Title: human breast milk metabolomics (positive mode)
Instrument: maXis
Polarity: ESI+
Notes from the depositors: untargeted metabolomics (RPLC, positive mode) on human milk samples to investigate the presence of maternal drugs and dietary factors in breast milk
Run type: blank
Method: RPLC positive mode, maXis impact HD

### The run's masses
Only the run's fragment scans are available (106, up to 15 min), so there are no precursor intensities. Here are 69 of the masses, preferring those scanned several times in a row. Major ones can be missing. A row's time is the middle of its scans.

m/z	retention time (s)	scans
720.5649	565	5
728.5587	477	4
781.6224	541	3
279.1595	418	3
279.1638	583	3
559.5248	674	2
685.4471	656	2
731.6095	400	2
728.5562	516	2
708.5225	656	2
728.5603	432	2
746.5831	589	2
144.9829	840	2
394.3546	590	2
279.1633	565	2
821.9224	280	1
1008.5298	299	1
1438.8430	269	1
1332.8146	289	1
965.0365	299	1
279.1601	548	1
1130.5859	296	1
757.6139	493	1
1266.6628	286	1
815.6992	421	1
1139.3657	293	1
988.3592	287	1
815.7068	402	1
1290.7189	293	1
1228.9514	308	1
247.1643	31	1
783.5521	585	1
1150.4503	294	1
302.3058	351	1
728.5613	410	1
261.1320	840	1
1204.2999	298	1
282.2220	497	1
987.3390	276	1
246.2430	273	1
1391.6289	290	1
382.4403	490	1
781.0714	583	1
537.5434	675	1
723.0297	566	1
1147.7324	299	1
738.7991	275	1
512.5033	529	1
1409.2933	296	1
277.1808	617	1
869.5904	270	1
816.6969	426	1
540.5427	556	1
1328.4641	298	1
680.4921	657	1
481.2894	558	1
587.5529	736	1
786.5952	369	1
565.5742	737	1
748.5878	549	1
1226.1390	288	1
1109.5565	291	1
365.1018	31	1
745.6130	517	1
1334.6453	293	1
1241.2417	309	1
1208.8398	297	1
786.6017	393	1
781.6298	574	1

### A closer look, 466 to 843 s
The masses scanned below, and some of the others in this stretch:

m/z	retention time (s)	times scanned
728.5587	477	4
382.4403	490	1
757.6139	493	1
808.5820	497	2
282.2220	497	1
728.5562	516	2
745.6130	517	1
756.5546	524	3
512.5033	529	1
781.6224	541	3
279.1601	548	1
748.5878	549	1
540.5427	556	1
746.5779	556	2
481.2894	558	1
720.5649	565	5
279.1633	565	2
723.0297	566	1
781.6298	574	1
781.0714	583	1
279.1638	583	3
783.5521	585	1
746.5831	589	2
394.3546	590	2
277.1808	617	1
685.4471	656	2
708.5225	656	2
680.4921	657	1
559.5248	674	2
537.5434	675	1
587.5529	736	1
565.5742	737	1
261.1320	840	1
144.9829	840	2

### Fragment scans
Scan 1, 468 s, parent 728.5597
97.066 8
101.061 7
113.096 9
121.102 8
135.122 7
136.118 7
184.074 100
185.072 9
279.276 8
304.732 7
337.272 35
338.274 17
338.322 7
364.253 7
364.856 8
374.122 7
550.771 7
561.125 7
Best ion formula, uncertain: C41H79NO7P+.
Annotated peaks: 337.272 = C21H37O3+; 184.074 = C5H15NO4P+; 121.102 = C9H13+; 113.096 = C7H13O+; 101.061 = C5H9O2+; 97.066 = C6H9O+

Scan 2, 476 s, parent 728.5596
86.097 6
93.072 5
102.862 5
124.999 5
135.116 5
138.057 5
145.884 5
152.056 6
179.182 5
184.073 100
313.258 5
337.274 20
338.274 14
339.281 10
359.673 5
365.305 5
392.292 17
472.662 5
Best ion formula, uncertain: C41H79NO7P+. Class: Glycerophospholipids.
Annotated peaks: 365.305 = C23H41O3+; 337.274 = C21H37O3+; 184.073 = C5H15NO4P+; 138.057 = C7H8NO2+; 135.116 = C10H15+; 124.999 = C2H6O4P+; 86.097 = C5H12N+

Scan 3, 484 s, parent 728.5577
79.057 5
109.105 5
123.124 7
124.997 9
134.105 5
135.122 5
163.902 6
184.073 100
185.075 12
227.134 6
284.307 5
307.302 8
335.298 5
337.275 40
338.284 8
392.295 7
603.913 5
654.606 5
Best ion formula, uncertain: C41H79NO7P+. Class: Glycerophospholipids.
Annotated peaks: 337.275 = C21H37O3+; 335.298 = C22H39O2+; 307.302 = C21H39O+; 184.073 = C5H15NO4P+

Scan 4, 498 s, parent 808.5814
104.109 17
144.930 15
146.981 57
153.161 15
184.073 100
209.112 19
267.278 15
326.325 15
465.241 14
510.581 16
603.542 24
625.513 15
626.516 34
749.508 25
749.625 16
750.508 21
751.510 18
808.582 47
Ion formula C44H84NNaO8P+; adduct and structure open. Class: Glycerophospholipids. This ion alone may not settle the call.
Annotated peaks: 808.582 = C44H84NNaO8P+ (precursor); 750.508 = C40H74NNaO8P+ loss of C4H10; 749.508 = C41H75NaO8P+ loss of C3H9N; 603.542 = C39H71O4+; 465.241 = C23H39NaO6P+; 146.981 = C2H5NaO4P+

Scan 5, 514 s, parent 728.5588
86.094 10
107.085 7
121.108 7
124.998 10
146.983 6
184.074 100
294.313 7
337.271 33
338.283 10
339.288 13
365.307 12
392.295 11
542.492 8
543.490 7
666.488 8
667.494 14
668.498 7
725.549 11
Best ion formula, uncertain: C41H79NO7P+. Class: Glycerophospholipids.
Annotated peaks: 668.498 = C38H71NO6P+ loss of C3H8O; 666.488 = C38H69NO6P+; 542.492 = C36H64NO2+; 365.307 = C23H41O3+; 339.288 = C21H39O3+; 337.271 = C21H37O3+; 146.983 = C4H4O4P+; 107.085 = C8H11+

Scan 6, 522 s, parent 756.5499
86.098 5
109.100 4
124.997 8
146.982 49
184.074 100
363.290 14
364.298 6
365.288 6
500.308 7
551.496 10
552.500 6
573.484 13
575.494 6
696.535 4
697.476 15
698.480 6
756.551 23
Tentatively the lipid PC 34:3 (C42H79NO8P, [M]+). A better scan would help confirm this.
Annotated peaks: 756.551 = C42H79NO8P+ (precursor); 697.476 = C39H70O8P+ loss of C3H9N; 696.535 = C40H75NO6P+ loss of C2H4O2; 552.500 = C34H66NO4+; 363.290 = C23H39O3+; 184.074 = C5H15NO4P+; 109.100 = C8H13+

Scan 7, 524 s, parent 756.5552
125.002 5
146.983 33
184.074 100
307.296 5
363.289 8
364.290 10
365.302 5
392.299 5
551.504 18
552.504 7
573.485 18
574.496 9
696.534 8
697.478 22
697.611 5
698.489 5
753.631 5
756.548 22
Likely the lipid PC 34:3 (C42H78NO8P, [M+H]+).
Annotated peaks: 756.548 = C42H79NO8P+ (precursor); 697.478 = C39H70O8P+ loss of C3H9N; 696.534 = C40H75NO6P+ loss of C2H4O2; 551.504 = C35H67O4+; 365.302 = C23H41O3+; 363.289 = C23H39O3+; 184.074 = C5H15NO4P+; 146.983 = C4H4O4P+

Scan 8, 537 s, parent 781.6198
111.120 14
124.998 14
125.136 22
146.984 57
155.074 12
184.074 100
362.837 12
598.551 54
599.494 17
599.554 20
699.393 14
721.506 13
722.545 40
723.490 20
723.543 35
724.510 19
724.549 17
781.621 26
Best ion formula, uncertain: C43H87N2NaO6P+.
Annotated peaks: 781.621 = C43H87N2NaO6P+ (precursor); 723.543 = C39H77N2NaO6P+ loss of C4H10; 722.545 = C40H78NNaO6P+ loss of C3H9N; 146.984 = C4H4O4P+

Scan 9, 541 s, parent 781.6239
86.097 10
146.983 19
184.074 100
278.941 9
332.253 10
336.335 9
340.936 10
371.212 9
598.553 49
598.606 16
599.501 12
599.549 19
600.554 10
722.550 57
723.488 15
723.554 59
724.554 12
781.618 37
Best ion formula, uncertain: C43H87N2NaO6P+. This ion alone may not settle the call.
Annotated peaks: 781.618 = C43H87N2NaO6P+ (precursor); 722.550 = C40H78NNaO6P+ loss of C3H9N; 146.983 = C2H5NaO4P+; 86.097 = C5H12N+

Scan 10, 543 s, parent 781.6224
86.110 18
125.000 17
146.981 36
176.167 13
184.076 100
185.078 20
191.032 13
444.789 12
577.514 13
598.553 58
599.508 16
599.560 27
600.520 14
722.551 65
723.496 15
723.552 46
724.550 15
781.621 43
Tentatively the lipid SM 40:4;O2 (C45H85N2O6P, [M+H]+).
Annotated peaks: 781.621 = C45H86N2O6P+ (precursor); 723.552 = C41H76N2O6P+ loss of C4H10; 722.551 = C42H77NO6P+ loss of C3H9N; 184.076 = C12H10NO+

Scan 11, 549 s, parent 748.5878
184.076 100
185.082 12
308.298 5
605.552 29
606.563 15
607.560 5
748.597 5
Lipid PC 33:0 (C41H82NO8P, [M+H]+); chains and positions are not fixed.
Annotated peaks: 606.563 = C35H77NO4P+ loss of C6H6O4; 605.552 = C39H73O4+; 308.298 = C20H38NO+; 185.082 = C9H13O4+

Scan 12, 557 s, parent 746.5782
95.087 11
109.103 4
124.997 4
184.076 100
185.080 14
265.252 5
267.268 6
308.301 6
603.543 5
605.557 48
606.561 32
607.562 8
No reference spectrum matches. Tentative formulas, best first: C41H80NO10+, score 0.21. Losses from the precursor: C2H8NO4P to 605.557. Fragments with one fitting formula: 95.087 C7H11+.

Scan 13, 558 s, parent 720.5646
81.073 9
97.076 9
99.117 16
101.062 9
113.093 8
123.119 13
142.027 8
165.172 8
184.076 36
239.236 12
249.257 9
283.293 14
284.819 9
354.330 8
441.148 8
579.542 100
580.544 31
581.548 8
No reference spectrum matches. Tentative formulas, best first: C39H78NO10+, score 0.29. Losses from the precursor: C2H8NO4P to 579.542. Fragments with one fitting formula: 99.117 C7H15+.

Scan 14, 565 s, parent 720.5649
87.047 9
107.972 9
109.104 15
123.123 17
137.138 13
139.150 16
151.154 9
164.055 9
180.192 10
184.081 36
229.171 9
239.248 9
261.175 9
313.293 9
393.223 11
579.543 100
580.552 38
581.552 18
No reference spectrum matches. No confident formula. Losses from the precursor: C2H8NO4P to 579.543. Fragments with one fitting formula: 139.150 C10H19+.

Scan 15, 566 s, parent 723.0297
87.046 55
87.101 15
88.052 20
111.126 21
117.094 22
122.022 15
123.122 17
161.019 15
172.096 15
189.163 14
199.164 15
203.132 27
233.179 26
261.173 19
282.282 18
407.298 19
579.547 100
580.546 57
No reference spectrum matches. No confident formula.

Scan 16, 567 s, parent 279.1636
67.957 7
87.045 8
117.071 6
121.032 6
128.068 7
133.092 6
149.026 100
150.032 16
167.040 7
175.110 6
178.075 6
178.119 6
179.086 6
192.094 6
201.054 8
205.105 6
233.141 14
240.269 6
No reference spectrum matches. Tentative formulas, best first: C13H27O4S+, score 0.12. Fragments with one fitting formula: 87.045 C4H7O2+.

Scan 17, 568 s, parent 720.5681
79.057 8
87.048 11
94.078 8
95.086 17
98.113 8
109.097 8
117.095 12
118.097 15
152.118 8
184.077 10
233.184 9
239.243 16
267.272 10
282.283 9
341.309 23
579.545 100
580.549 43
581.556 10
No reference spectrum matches. No confident formula. Losses from the precursor: C2H8NO4P to 579.545. Fragments with one fitting formula: 118.097 C4H12N3O+, 95.086 C7H11+.

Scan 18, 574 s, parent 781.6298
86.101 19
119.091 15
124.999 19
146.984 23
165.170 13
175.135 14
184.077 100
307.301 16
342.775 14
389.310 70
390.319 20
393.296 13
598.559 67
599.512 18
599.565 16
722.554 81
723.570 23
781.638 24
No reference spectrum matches. No confident formula. Losses from the precursor: C3H9N to 722.554.

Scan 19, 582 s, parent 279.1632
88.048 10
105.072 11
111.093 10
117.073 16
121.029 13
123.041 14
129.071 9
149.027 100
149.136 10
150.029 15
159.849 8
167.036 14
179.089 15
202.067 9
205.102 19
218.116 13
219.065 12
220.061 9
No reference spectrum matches. Tentative formulas, best first: C13H27O4S+, score 0.16. Fragments with one fitting formula: 129.071 C10H9+, 111.093 C6H11N2+.

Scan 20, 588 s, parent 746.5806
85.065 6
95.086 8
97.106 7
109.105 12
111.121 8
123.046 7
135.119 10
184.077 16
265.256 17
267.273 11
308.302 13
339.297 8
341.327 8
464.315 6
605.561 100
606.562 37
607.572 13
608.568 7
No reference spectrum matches. No confident formula. Losses from the precursor: C2H8NO4P to 605.561. Fragments with one fitting formula: 95.086 C7H11+.

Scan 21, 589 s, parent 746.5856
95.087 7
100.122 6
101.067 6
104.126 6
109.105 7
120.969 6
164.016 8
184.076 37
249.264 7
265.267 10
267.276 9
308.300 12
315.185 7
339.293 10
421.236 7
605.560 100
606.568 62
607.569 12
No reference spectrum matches. No confident formula. Fragments with one fitting formula: 95.087 C7H11+.

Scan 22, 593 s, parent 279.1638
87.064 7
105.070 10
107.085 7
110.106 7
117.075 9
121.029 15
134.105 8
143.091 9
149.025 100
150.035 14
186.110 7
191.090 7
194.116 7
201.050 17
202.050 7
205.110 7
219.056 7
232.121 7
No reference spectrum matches. Tentative formulas, best first: C13H27O4S+, score 0.10.

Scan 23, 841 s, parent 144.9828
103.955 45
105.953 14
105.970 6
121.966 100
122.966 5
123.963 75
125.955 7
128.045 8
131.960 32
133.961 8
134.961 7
Reads as inorganic or metal-containing ion.

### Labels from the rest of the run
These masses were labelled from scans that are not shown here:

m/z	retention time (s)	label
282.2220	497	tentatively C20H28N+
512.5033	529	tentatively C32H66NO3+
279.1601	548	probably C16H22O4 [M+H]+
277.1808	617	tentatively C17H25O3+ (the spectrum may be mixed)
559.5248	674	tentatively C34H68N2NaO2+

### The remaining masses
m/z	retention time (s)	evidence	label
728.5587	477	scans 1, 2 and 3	tentatively C41H79NO7P+
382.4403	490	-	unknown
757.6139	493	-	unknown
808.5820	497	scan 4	probably C44H84NNaO8P+
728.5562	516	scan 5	tentatively C41H79NO7P+
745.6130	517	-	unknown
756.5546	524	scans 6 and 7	likely PC 34:3, C42H78NO8P [M+H]+
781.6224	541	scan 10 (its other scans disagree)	tentatively SM 40:4;O2, C45H85N2O6P [M+H]+
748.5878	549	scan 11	PC 33:0, C41H82NO8P [M+H]+
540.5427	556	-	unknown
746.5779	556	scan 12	unknown
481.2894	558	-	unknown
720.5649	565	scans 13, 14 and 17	unknown
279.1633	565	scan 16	unknown
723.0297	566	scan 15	unknown
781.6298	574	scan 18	unknown
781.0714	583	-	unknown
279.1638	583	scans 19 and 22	unknown
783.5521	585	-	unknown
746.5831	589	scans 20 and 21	unknown
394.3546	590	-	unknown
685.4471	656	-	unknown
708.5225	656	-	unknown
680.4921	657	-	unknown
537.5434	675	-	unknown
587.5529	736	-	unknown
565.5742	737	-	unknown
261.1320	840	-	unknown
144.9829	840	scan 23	probably an inorganic or metal-containing ion